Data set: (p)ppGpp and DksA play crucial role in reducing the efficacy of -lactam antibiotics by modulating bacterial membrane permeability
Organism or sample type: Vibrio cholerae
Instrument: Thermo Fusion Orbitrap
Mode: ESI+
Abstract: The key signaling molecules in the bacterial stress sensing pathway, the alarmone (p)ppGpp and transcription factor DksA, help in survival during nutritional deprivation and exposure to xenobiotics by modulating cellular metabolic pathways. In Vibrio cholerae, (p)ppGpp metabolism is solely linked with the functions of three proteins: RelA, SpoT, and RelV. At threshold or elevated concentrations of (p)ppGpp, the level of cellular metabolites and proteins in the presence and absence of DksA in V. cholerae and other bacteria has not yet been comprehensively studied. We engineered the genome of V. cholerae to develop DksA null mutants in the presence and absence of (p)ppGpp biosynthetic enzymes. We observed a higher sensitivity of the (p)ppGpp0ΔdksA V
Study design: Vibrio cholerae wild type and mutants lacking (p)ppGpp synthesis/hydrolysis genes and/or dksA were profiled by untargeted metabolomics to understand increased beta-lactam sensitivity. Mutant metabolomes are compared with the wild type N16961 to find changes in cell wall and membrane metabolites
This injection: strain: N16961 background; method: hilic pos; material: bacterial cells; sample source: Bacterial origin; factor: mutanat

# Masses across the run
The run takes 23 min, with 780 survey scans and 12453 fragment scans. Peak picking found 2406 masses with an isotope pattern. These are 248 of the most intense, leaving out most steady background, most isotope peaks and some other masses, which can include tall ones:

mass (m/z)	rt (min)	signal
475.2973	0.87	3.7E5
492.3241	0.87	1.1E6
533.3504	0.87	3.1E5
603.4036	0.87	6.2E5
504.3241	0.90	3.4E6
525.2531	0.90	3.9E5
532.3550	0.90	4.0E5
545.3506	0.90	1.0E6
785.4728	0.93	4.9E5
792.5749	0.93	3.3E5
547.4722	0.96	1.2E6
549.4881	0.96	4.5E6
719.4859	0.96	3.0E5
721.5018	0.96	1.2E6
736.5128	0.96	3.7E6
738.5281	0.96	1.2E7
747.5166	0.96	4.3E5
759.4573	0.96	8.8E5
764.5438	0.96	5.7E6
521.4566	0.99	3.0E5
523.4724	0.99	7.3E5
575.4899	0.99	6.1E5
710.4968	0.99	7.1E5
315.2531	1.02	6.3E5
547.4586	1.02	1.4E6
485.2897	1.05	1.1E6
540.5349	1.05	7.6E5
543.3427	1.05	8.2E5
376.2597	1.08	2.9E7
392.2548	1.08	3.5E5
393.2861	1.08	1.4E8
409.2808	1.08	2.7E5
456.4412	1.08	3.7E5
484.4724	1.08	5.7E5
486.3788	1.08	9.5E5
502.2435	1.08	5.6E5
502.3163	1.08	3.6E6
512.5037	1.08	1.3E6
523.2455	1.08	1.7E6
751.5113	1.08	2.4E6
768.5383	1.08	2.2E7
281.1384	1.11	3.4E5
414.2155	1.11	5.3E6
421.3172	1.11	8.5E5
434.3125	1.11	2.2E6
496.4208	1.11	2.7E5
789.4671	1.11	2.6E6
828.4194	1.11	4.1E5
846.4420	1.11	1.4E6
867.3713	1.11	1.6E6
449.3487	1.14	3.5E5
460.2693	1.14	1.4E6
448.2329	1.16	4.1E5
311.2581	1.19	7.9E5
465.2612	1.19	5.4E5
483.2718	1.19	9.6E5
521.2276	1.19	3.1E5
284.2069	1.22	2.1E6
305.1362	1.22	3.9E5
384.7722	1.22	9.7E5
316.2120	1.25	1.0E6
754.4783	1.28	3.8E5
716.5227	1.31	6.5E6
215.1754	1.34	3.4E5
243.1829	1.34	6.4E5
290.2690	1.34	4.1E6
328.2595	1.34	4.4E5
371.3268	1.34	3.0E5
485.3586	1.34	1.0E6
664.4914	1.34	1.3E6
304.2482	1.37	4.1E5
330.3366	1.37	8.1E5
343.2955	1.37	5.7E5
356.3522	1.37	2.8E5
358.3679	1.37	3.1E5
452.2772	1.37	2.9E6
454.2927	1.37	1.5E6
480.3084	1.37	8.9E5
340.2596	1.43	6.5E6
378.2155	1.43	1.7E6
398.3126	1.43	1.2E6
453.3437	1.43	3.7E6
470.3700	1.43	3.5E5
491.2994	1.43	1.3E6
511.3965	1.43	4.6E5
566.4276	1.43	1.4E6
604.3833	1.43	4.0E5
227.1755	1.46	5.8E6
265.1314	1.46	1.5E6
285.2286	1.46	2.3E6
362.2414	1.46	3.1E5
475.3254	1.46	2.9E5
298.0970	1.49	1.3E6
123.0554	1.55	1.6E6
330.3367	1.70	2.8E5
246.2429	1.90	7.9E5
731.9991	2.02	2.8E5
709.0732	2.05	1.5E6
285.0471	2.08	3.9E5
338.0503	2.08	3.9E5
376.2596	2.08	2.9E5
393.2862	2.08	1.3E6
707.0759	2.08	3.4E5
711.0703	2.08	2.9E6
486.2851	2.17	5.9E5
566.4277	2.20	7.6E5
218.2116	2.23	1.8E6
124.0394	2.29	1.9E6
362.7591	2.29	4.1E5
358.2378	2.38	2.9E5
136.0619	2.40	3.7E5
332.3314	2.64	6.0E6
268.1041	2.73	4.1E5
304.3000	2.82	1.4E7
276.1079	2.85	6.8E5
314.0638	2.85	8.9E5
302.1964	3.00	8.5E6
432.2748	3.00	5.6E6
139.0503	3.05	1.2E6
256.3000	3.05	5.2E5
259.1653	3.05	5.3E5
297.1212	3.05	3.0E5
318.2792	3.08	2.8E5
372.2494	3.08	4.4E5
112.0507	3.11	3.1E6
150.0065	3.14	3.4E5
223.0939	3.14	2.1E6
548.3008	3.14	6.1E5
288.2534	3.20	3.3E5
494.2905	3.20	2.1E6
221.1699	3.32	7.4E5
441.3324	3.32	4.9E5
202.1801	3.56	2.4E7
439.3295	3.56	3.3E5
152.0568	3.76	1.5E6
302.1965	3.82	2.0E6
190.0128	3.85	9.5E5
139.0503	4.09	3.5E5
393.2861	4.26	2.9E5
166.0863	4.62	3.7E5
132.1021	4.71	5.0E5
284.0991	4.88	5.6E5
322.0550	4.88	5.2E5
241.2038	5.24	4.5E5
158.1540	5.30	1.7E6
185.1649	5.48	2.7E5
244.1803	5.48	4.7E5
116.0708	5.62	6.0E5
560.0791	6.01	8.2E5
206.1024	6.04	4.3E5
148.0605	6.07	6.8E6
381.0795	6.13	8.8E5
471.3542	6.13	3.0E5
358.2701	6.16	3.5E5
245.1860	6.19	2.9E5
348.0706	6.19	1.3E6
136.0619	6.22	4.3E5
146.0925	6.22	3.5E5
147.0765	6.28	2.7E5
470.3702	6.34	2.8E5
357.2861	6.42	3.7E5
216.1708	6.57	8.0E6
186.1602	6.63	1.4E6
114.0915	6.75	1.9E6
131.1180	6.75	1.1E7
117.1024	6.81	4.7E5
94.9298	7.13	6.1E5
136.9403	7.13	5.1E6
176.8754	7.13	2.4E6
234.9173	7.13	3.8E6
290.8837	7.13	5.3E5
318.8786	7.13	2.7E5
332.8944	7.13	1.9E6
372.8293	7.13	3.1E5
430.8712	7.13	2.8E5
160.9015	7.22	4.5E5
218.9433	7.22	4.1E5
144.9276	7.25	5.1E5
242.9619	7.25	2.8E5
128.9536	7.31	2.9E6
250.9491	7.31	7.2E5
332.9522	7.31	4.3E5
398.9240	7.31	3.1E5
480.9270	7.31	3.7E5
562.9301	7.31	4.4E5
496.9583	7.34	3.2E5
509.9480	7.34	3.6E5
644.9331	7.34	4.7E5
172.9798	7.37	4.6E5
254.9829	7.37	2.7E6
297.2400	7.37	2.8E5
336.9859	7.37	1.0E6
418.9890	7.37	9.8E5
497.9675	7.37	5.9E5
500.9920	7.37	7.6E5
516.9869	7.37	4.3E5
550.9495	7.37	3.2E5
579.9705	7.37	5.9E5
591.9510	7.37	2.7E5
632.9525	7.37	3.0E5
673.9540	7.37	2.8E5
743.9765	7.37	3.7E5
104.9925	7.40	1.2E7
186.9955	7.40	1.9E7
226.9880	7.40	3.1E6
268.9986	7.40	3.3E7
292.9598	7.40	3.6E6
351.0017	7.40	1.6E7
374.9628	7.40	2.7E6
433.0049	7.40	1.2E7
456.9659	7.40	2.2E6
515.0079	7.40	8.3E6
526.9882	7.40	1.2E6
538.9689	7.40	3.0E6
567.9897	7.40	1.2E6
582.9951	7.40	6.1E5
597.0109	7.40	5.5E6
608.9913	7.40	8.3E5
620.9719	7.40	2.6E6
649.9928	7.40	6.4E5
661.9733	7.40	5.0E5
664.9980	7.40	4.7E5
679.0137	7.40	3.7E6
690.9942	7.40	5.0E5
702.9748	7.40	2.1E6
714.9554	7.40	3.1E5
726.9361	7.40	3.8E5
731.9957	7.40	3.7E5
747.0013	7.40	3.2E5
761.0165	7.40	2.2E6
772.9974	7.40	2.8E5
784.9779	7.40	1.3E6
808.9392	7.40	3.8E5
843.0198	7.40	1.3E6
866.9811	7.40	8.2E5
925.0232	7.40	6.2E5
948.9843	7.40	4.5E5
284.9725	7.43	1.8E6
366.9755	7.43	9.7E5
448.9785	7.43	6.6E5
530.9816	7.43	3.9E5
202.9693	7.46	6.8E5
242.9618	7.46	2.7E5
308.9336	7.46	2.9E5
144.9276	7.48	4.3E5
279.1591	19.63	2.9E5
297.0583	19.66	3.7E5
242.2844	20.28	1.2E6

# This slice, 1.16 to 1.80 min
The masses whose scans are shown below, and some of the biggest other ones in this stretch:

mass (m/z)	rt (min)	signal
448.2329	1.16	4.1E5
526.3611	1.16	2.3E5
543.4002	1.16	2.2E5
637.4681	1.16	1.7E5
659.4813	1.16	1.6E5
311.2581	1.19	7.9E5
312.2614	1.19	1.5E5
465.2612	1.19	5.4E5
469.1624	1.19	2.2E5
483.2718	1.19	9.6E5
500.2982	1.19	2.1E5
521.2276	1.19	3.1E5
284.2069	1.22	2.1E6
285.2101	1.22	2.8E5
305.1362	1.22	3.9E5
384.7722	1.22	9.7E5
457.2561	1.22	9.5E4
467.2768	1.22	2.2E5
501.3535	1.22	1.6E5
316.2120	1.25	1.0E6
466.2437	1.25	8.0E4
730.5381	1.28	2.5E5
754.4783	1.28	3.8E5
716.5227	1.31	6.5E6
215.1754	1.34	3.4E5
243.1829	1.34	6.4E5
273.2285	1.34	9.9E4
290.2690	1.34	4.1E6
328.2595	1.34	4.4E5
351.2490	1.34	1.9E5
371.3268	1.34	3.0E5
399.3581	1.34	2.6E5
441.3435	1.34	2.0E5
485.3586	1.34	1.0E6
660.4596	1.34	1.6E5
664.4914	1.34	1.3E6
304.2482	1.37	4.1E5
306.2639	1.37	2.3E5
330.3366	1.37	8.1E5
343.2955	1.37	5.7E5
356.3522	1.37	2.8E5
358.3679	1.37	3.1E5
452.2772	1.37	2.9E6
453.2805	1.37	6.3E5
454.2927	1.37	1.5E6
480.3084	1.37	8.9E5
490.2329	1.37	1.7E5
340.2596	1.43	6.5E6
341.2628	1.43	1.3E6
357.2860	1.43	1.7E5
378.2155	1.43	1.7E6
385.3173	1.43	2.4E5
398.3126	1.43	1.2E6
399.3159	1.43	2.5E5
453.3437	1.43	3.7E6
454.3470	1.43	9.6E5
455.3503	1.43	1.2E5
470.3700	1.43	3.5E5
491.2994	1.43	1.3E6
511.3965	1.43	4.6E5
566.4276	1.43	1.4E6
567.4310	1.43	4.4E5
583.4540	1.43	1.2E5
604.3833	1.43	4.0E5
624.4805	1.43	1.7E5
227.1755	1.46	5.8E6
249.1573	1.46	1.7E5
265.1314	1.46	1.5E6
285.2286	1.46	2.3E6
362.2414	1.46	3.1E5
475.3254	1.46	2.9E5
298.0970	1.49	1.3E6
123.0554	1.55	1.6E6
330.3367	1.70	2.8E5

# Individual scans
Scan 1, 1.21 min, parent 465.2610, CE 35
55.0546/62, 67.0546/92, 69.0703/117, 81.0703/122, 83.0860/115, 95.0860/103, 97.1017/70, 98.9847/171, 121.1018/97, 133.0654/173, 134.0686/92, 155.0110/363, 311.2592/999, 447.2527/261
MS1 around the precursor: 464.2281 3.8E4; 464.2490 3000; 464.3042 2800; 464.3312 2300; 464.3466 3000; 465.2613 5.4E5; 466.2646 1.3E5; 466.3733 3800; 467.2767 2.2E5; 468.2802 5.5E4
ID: Mass differences fit H2O to 447.2527. Fragment formulas: 447.2527 C22H40O7P+, 311.2592 C19H35O3+, 155.0110 C3H8O5P+, 133.0654 C9H9O+. Tentatively the lipid LPG 16:1 (C22H43O9P, [M+H-H2O]+). Estimated probability 0.59.

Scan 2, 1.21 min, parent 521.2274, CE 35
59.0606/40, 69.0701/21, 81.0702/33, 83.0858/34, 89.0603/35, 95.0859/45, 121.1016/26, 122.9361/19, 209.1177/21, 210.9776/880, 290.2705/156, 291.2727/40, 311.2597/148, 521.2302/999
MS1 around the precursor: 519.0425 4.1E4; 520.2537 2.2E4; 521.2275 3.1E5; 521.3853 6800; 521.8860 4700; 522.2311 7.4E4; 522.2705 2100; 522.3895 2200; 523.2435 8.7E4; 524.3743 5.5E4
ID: Lipid LPG 16:1 (C22H43O9P, [M+K]+); chains and positions are not fixed. Another ion of the same compound would help confirm this. Estimated probability 0.92.

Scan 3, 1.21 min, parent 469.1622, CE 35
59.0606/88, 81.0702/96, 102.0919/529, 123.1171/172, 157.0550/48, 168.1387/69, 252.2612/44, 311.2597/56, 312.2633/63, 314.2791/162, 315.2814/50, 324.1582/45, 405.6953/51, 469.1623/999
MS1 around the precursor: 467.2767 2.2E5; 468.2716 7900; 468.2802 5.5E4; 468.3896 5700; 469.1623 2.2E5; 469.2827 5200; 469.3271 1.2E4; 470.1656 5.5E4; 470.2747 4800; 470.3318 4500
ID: Ion formula C24H30KO7+; adduct and structure open. Another ion of the same compound would help confirm this.

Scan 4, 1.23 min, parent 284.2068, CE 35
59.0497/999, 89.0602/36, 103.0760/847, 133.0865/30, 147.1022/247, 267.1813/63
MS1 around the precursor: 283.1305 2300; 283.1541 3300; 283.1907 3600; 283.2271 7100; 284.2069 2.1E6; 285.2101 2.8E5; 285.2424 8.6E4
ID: Fragment formulas: 147.1022 C7H15O3+, 103.0760 C5H11O2+, 59.0497 C3H7O+. [M+NH4]+ of C12H26O6, probably 2,5,8,11,14,17-Hexaoxaoctadecane, COCCOCCOCCOCCOCCOC. Estimated probability 0.86.
Chance of each structure for C12H26O6 [M+NH4]+:
  2,5,8,11,14,17-Hexaoxaoctadecane, COCCOCCOCCOCCOCCOC: 0.86
  something else: 0.14

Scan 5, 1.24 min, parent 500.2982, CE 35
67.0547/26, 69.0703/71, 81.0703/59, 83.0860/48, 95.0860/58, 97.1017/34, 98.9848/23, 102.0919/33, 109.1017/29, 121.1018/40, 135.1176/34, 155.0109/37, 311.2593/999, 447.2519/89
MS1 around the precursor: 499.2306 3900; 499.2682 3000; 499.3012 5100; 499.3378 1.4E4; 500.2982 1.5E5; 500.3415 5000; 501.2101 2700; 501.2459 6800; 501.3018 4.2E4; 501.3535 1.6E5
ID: Appears at about the same time as scan 2, and together they fit one molecule, C22H43O9P, as [M+K]+ there and [M+NH4]+ here. The ion is then C22H47NO9P+.

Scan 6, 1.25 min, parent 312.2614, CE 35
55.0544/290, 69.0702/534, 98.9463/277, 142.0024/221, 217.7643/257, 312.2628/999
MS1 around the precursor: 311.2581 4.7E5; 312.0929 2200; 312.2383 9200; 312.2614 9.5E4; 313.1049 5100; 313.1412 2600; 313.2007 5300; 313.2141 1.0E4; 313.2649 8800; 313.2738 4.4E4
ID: Likely formula C19H36O4 ([M+H-H2O]+, ion C19H35O3+). What was isolated is the M+1 isotope of that ion. Estimated probability 0.71.

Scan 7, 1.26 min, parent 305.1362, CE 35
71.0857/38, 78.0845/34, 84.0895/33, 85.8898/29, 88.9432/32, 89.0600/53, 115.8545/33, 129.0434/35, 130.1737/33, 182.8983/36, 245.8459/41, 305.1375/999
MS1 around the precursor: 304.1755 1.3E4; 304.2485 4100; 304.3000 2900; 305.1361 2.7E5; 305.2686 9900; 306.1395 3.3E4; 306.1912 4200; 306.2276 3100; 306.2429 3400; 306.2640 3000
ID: Comes out with scan 4, and together they fit one molecule, C12H26O6, as [M+NH4]+ there and [M+K]+ here. That would make the ion C12H26KO6+.

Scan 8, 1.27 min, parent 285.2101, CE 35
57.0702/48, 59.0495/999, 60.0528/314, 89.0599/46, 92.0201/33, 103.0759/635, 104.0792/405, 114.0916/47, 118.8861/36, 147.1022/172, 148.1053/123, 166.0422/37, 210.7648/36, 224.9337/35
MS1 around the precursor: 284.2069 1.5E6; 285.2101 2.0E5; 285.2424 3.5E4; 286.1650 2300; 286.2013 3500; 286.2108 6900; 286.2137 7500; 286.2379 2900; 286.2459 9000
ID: [M+NH4]+ of C12H26O6, probably 2,5,8,11,14,17-Hexaoxaoctadecane, COCCOCCOCCOCCOCCOC. What was isolated is the M+1 isotope of that ion. Estimated probability 0.78.

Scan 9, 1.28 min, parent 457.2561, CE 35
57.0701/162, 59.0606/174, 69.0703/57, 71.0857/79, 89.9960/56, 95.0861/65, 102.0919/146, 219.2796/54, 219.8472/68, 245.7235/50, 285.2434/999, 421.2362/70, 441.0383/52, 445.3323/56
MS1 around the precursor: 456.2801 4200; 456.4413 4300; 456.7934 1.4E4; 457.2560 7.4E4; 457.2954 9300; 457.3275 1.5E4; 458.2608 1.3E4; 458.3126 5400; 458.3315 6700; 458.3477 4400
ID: Fragments: 285.2434 C17H33O3+, 71.0857 C5H11+, 57.0701 C4H9+. Tentatively the lipid LPG 14:0 (C20H41O9P, [M+H]+). Estimated probability 0.58.

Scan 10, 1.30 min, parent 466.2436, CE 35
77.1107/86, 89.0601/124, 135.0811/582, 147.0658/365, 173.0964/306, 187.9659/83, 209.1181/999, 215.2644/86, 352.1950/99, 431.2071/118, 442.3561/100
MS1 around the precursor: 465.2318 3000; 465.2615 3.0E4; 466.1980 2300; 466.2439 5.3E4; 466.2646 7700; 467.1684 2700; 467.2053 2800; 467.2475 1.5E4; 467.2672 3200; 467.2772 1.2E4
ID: Mass differences fit H2O + NH3 to 431.2071. Candidate ion formulas, none certain: C24H36NO8+ 0.82. Under C24H36NO8+: fragment formulas: 209.1181 C12H17O3+, 135.0811 C9H11O+.

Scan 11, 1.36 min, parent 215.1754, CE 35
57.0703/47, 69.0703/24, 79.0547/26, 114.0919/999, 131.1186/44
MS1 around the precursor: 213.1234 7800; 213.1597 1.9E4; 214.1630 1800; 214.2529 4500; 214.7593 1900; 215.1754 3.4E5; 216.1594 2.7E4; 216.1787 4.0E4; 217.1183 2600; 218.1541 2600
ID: Fragment formulas: 114.0919 C6H12NO+, 57.0703 C4H9+. Likely formula C11H22N2O2 ([M+H]+, ion C11H23N2O2+). Estimated probability 0.99.
Chance of each structure for C11H22N2O2 [M+H]+:
  6-(pentanoylamino)hexanamide, CCCCC(=O)NCCCCCC(N)=O: 0.43
  something else: 0.57

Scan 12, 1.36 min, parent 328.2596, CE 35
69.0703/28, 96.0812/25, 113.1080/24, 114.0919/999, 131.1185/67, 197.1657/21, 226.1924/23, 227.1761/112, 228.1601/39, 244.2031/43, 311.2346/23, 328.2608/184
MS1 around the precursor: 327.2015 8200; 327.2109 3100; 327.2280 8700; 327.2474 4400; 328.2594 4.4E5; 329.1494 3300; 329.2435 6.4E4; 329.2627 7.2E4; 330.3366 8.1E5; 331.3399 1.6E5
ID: Fragment formulas: 227.1761 C12H23N2O2+, 131.1185 C6H15N2O+, 114.0919 C6H12NO+. Likely formula C17H33N3O3 ([M+H]+, ion C17H34N3O3+). Estimated probability 0.93.
Chance of each structure for C17H33N3O3 [M+H]+:
  CCCCC(=O)NCCCCCC(=O)NCCCCCC(N)=O (in silico): 0.15
  something else: 0.85

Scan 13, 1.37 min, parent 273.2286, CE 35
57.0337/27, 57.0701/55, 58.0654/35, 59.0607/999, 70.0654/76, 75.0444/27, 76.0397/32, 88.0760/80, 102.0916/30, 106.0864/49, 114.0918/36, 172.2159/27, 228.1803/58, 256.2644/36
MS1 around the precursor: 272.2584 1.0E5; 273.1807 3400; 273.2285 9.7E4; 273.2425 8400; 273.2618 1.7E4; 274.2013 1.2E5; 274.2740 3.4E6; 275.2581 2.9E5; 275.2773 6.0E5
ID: Candidate ion formulas, none certain: C13H29N4O2+ 0.86. Top candidate: [M+H]+ of C13H28N4O2. Under C13H29N4O2+: peaks explained: 88.0760 C4H10NO+, 59.0607 C2H7N2+.

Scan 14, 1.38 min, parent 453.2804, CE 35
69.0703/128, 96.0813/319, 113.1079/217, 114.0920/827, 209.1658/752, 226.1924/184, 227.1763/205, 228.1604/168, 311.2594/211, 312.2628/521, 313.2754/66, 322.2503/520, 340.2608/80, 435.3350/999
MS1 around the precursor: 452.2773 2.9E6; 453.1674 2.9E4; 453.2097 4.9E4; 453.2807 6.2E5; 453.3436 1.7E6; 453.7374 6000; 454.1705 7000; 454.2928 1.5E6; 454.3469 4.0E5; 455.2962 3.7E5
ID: Mass differences fit C2H8NO4P to 312.2628. Ion formula probably C21H43NO7P+. What was isolated is the M+1 isotope of that ion. The spectrum may be mixed.

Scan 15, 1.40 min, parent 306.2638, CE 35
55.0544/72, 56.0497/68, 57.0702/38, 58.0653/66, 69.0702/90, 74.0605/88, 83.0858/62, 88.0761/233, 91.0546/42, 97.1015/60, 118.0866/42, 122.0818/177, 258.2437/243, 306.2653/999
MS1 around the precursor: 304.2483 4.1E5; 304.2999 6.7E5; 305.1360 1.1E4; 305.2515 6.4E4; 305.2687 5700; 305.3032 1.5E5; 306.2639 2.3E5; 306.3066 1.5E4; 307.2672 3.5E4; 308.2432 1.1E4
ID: Fragment formulas: 258.2437 C15H32NO2+, 122.0818 C4H12NO3+, 88.0761 C4H10NO+. Ion formula C16H36NO4+; adduct and structure open. Estimated probability 0.92.

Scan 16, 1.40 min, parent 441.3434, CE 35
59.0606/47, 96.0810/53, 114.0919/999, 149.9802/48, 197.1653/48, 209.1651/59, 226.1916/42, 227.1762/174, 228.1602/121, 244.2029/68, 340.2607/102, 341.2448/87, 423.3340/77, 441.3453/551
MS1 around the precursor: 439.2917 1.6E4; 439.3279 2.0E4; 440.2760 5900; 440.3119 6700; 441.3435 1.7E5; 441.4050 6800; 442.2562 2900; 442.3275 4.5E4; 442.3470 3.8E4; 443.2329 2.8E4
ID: Formula C23H44N4O4 ([M+H]+), rings plus double bonds: 4. No structure assigned.

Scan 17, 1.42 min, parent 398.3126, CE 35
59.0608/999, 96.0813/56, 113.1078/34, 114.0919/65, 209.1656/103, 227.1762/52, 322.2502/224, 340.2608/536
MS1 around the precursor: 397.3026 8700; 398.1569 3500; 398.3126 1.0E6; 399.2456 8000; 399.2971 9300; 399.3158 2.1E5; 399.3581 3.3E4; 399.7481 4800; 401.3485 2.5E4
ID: Ion formula C20H40N5O3+; adduct and structure open. Another ion of the same compound would help confirm this. Estimated probability 0.91.

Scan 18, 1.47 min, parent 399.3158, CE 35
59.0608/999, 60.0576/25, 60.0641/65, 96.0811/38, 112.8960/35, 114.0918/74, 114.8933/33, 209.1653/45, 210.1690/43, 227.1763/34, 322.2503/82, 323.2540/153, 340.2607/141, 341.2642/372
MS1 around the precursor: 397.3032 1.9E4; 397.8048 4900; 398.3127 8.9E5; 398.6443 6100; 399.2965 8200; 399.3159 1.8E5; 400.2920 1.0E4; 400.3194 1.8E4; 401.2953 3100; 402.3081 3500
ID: Unknown.

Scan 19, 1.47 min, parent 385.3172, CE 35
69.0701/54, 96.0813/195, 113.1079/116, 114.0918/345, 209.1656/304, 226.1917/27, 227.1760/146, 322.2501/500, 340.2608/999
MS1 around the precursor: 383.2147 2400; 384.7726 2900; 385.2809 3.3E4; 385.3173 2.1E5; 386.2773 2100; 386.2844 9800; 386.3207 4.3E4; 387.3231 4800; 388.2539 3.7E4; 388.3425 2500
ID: Mass differences fit C2H7N to 340.2608. Candidate ion formulas, none certain: C20H41N4O3+ 0.86. Top candidate: [M+H]+ of C20H40N4O3. Under C20H41N4O3+: fragment formulas: 340.2608 C18H34N3O3+, 322.2501 C18H32N3O2+.

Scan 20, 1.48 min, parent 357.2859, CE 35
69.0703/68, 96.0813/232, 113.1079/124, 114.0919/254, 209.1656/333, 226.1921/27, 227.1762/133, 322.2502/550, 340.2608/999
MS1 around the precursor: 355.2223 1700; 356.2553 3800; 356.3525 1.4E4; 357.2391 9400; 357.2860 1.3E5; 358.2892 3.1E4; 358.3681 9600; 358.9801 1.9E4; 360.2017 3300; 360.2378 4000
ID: Assigned ions: 340.2608 C18H34N3O3+, 322.2502 C18H32N3O2+, 209.1656 C12H21N2O+, 114.0919 C6H12NO+. Ion formula C18H37N4O3+; adduct and structure open. Estimated probability 0.93.
Chance of each structure:
  O=C1CCCCCNC(=O)CCCCCNC(=O)CCCCCN1 as [M+NH4]+: 0.22
  NCCCCCC(=O)NCCCCCC(=O)NCCCCCC(N)=O as [M+H]+ (in silico): 0.05
  something else: 0.73

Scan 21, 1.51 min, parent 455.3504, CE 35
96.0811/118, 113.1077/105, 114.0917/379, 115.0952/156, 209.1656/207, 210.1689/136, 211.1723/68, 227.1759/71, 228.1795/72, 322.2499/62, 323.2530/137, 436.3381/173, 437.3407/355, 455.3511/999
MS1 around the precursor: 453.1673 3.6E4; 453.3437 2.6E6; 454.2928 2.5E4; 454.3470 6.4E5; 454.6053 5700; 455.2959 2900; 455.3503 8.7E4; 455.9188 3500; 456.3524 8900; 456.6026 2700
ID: Mass differences fit H2O to 437.3407. Candidate ion formulas, none certain: C25H47N2O5+ 0.13.

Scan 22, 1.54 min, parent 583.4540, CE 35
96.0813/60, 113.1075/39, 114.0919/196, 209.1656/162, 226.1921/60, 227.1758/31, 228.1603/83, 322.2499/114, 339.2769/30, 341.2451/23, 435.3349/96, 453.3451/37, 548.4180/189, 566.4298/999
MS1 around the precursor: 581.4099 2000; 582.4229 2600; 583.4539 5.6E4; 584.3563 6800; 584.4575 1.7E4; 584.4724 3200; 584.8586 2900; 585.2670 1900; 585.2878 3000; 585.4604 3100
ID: Mass differences fit NH3 to 566.4298, H2O + NH3 to 548.4180. Peaks explained: 566.4298 C30H56N5O5+, 548.4180 C30H54N5O4+, 435.3349 C24H43N4O3+, 322.2499 C18H32N3O2+, 209.1656 C12H21N2O+, 114.0919 C6H12NO+. Likely formula C30H55N5O5 ([M+NH4]+, ion C30H59N6O5+). Estimated probability 0.73.
Chance of each structure for C30H55N5O5 [M+NH4]+:
  O=C1CCCCCNC(=O)CCCCCNC(=O)CCCCCNC(=O)CCCCCNC(=O)CCCCCN1: 0.41
  something else: 0.59

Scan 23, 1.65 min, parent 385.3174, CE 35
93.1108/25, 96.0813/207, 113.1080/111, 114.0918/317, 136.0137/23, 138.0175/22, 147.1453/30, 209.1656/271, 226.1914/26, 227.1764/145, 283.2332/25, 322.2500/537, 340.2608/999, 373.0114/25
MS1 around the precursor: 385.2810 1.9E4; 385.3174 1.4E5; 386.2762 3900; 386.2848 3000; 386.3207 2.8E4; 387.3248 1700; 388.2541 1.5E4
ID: Mass differences fit C2H7N to 340.2608. Candidate ion formulas, none certain: C20H41N4O3+ 0.86. Top candidate: [M+H]+ of C20H40N4O3. Under C20H41N4O3+: fragment formulas: 340.2608 C18H34N3O3+, 322.2500 C18H32N3O2+, 209.1656 C12H21N2O+, 114.0918 C6H12NO+.

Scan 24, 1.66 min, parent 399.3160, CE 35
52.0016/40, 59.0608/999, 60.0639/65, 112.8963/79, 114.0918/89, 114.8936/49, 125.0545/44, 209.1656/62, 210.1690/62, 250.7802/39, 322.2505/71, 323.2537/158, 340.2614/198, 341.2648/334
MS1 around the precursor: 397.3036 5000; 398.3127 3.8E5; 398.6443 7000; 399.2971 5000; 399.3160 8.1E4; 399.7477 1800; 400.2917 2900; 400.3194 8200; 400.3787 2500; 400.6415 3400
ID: No annotation.

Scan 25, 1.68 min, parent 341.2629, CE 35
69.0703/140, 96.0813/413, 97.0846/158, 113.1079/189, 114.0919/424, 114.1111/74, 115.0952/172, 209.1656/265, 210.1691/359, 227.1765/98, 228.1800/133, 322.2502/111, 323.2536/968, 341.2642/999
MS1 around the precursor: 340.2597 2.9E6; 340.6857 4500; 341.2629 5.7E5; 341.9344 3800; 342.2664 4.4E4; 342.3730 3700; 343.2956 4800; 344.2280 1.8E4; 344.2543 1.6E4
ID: Mass differences fit H2O to 323.2536. Ion formula C18H34N3O3+; adduct and structure open. What was isolated is the M+1 isotope of that ion.

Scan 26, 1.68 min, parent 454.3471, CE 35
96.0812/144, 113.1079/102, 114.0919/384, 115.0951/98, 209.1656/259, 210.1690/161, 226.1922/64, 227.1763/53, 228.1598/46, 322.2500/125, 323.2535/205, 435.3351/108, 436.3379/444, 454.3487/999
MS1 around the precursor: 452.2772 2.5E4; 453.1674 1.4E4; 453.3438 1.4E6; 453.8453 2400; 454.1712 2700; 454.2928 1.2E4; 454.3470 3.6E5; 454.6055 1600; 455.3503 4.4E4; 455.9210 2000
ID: Mass differences fit H2O to 436.3379. Ion formula probably C24H45N4O4+. What was isolated is the M+1 isotope of that ion. Estimated probability 0.76.

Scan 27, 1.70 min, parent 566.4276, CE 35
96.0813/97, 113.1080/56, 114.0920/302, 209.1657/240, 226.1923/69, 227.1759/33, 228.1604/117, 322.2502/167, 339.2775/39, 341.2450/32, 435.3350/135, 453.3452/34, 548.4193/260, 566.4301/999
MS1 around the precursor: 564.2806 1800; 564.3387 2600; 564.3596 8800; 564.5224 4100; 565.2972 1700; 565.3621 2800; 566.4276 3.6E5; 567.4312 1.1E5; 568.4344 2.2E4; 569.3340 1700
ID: Comes out with scan 22, and together they fit one molecule, C30H55N5O5, as [M+NH4]+ there and [M+H]+ here. Mass differences fit H2O to 548.4193. Fragment formulas: 548.4193 C30H54N5O4+, 435.3350 C24H43N4O3+, 322.2502 C18H32N3O2+, 228.1604 C12H22NO3+, 209.1657 C12H21N2O+, 114.0920 C6H12NO+. [M+H]+ of C30H55N5O5; best candidate, uncertain: O=C1CCCCCNC(=O)CCCCCNC(=O)CCCCCNC(=O)CCCCCNC(=O)CCCCCN1. Estimated probability 0.58.
Chance of each structure for C30H55N5O5 [M+H]+:
  O=C1CCCCCNC(=O)CCCCCNC(=O)CCCCCNC(=O)CCCCCNC(=O)CCCCCN1: 0.58
  something else: 0.42

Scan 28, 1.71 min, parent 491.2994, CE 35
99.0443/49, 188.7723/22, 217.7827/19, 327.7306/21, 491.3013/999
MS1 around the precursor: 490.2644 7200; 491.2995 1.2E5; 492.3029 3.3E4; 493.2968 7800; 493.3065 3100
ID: Ion formula C24H44KN4O4+; adduct and structure open. Another ion of the same compound would help confirm this.

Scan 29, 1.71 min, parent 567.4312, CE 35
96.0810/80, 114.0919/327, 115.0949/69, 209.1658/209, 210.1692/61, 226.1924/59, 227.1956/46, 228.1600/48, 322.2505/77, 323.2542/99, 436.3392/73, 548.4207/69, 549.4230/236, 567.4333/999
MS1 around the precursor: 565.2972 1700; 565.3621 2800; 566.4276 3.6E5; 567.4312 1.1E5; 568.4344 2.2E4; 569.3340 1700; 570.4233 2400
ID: Mass differences fit H2O to 549.4230. [M+H]+ of C30H55N5O5; best candidate, uncertain: O=C1CCCCCNC(=O)CCCCCNC(=O)CCCCCNC(=O)CCCCCNC(=O)CCCCCN1. What was isolated is the M+1 isotope of that ion. Estimated probability 0.53.

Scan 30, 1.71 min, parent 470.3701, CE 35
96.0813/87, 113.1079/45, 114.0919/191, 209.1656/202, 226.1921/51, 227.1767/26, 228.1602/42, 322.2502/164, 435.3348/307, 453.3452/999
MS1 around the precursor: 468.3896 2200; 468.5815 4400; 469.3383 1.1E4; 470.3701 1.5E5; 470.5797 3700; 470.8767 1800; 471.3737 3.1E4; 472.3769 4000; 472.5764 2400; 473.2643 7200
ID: Appears at about the same time as scan 28, and the two masses fit one molecule, C24H44N4O4, as [M+K]+ there and [M+NH4]+ here. Mass differences fit NH3 to 453.3452, H2O + NH3 to 435.3348. Assigned ions: 453.3452 C24H45N4O4+, 435.3348 C24H43N4O3+, 209.1656 C12H21N2O+. [M+NH4]+ of C24H44N4O4; best candidate, uncertain: O=C1CCCCCNC(=O)CCCCCNC(=O)CCCCCNC(=O)CCCCCN1. Estimated probability 0.63. Likely class: Lactams.
Chance of each structure for C24H44N4O4 [M+NH4]+:
  O=C1CCCCCNC(=O)CCCCCNC(=O)CCCCCNC(=O)CCCCCN1: 0.63
  something else: 0.37

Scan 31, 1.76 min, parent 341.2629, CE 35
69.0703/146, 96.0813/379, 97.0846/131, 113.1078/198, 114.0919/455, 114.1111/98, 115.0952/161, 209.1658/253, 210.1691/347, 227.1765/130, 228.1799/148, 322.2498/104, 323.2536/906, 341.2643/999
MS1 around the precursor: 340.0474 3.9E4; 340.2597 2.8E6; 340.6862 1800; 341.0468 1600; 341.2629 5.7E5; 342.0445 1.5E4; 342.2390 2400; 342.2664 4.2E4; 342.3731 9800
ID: Mass differences fit H2O to 323.2536. Ion formula C18H34N3O3+; adduct and structure open. What was isolated is the M+1 isotope of that ion.

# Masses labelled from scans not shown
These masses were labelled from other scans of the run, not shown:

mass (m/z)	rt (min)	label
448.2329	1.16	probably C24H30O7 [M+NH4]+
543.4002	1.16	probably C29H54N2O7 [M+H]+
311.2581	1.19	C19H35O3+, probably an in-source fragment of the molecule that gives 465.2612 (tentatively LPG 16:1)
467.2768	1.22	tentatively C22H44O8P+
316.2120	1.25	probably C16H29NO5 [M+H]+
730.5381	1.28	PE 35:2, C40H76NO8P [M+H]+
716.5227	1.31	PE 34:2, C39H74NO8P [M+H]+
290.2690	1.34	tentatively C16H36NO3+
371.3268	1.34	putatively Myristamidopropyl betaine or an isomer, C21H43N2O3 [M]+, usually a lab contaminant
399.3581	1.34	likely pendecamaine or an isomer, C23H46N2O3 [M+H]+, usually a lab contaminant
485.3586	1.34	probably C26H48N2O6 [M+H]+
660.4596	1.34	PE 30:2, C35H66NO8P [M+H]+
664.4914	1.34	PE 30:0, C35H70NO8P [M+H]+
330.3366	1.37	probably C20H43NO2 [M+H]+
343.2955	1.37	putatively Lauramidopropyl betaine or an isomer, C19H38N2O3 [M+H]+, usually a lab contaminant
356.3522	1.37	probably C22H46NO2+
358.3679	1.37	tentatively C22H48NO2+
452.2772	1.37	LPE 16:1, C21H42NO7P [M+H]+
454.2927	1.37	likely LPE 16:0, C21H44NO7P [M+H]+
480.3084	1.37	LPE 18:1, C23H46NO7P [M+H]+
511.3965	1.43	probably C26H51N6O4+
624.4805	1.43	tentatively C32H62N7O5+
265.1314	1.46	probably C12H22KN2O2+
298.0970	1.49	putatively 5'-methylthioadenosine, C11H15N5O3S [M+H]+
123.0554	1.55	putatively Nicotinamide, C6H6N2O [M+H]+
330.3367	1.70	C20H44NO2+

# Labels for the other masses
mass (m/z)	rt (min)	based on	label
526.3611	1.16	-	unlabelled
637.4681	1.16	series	likely a PEG-type polymer or detergent, in a series with steps of C2H4O
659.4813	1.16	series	likely a PEG-type polymer or detergent, in a series with steps of C2H4O
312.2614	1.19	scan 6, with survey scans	probably an isotope peak of 311.2581
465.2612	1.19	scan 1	tentatively LPG 16:1, C22H43O9P [M+H-H2O]+
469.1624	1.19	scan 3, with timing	probably [M+K]+ of the molecule that gives 448.2329 (C24H30O7)
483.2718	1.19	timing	probably [M+H]+ of the molecule that gives 521.2276 (likely LPG 16:1)
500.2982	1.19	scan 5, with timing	probably [M+NH4]+ of the molecule that gives 521.2276 (likely LPG 16:1)
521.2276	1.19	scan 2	likely LPG 16:1, C22H43O9P [M+K]+
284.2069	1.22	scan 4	likely 2,5,8,11,14,17-Hexaoxaoctadecane, C12H26O6 [M+NH4]+, usually a lab contaminant
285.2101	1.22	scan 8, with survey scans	probably an isotope peak of 284.2069
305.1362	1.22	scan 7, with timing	probably [M+K]+ of the molecule that gives 284.2069 (likely 2,5,8,11,14,17-Hexaoxaoctadecane), usually a lab contaminant
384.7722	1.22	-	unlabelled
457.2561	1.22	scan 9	tentatively LPG 14:0, C20H41O9P [M+H]+
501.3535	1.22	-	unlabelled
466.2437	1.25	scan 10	unlabelled
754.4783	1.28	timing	probably [M+K]+ of the molecule that gives 716.5227 (PE 34:2)
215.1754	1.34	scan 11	probably C11H22N2O2 [M+H]+
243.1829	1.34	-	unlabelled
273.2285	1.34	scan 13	unlabelled
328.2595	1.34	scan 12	probably C17H33N3O3 [M+H]+
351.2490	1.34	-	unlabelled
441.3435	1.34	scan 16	probably C23H44N4O4 [M+H]+
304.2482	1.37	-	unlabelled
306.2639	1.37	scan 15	C16H36NO4+
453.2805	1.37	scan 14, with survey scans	probably an isotope peak of 452.2772
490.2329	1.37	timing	probably [M+K]+ of the molecule that gives 452.2772 (LPE 16:1)
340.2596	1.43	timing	probably [M+H]+ of the molecule that gives 357.2860 (C18H33N3O3)
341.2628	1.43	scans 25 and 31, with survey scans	probably an isotope peak of 340.2596
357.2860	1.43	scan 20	C18H37N4O3+, which with 340.2596, 362.2414 and 378.2155 fits [M+NH4]+ of C18H33N3O3
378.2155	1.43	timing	probably [M+K]+ of the molecule that gives 357.2860 (C18H33N3O3)
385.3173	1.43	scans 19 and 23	unlabelled
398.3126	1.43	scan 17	probably C20H40N5O3+
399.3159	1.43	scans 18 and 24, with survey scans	probably an isotope peak of 398.3126
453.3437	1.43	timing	probably [M+H]+ of the molecule that gives 470.3700 (tentatively O=C1CCCCCNC(=O)CCCCCNC(=O)CCCCCNC(=O)CCCCCN1), usually a lab contaminant
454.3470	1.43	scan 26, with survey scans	probably an isotope peak of 453.3437
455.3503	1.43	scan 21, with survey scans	probably an isotope peak of 453.3437
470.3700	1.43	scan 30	tentatively O=C1CCCCCNC(=O)CCCCCNC(=O)CCCCCNC(=O)CCCCCN1, C24H44N4O4 [M+NH4]+, usually a lab contaminant
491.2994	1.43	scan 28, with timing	probably [M+K]+ of the molecule that gives 470.3700 (tentatively O=C1CCCCCNC(=O)CCCCCNC(=O)CCCCCNC(=O)CCCCCN1), usually a lab contaminant
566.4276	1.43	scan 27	tentatively O=C1CCCCCNC(=O)CCCCCNC(=O)CCCCCNC(=O)CCCCCNC(=O)CCCCCN1, C30H55N5O5 [M+H]+, usually a lab contaminant
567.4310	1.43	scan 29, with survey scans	probably an isotope peak of 566.4276
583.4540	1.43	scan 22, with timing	probably [M+NH4]+ of the molecule that gives 566.4276 (C30H55N5O5), usually a lab contaminant
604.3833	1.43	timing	probably [M+K]+ of the molecule that gives 566.4276 (C30H55N5O5), usually a lab contaminant
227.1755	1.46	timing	probably [M+H]+ of the molecule that gives 265.1314 (C12H22N2O2)
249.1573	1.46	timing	probably [M+Na]+ of the molecule that gives 265.1314 (C12H22N2O2)
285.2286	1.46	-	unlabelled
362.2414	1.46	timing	probably [M+Na]+ of the molecule that gives 357.2860 (C18H33N3O3)
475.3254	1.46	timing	probably [M+Na]+ of the molecule that gives 470.3700 (tentatively O=C1CCCCCNC(=O)CCCCCNC(=O)CCCCCNC(=O)CCCCCN1), usually a lab contaminant

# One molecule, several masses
- At 1.16 min, 2 masses probably come from one molecule, C24H30O7: 448.2329 [M+NH4]+ and 469.1624 [M+K]+.
- At 1.19 min, 3 masses probably come from one molecule, likely LPG 16:1 (C22H43O9P): 521.2276 [M+K]+, 483.2718 [M+H]+ and 500.2982 [M+NH4]+.
- At 1.19 min, 2 masses probably come from one molecule, tentatively LPG 16:1 (C22H43O9P): 465.2612 [M+H-H2O]+ and 311.2581 fragment.
- At 1.22 min, 2 masses probably come from one molecule, likely 2,5,8,11,14,17-Hexaoxaoctadecane (C12H26O6), usually a lab contaminant: 284.2069 [M+NH4]+ and 305.1362 [M+K]+.
- At 1.31 min, 2 masses probably come from one molecule, PE 34:2 (C39H74NO8P): 716.5227 [M+H]+ and 754.4783 [M+K]+.
- At 1.37 min, 2 masses probably come from one molecule, LPE 16:1 (C21H42NO7P): 452.2772 [M+H]+ and 490.2329 [M+K]+.
- At 1.43 min, 3 masses probably come from one molecule, tentatively O=C1CCCCCNC(=O)CCCCCNC(=O)CCCCCNC(=O)CCCCCNC(=O)CCCCCN1 (C30H55N5O5), usually a lab contaminant: 566.4276 [M+H]+, 583.4540 [M+NH4]+ and 604.3833 [M+K]+.
- At 1.43 min, 4 masses probably come from one molecule, tentatively O=C1CCCCCNC(=O)CCCCCNC(=O)CCCCCNC(=O)CCCCCN1 (C24H44N4O4), usually a lab contaminant: 470.3700 [M+NH4]+, 453.3437 [M+H]+, 475.3254 [M+Na]+ and 491.2994 [M+K]+.
- At 1.43 min, 4 masses probably come from one molecule, C18H33N3O3: 357.2860 [M+NH4]+, 340.2596 [M+H]+, 362.2414 [M+Na]+ and 378.2155 [M+K]+.
- At 1.46 min, 3 masses probably come from one molecule, C12H22N2O2: 265.1314 [M+K]+, 227.1755 [M+H]+ and 249.1573 [M+Na]+.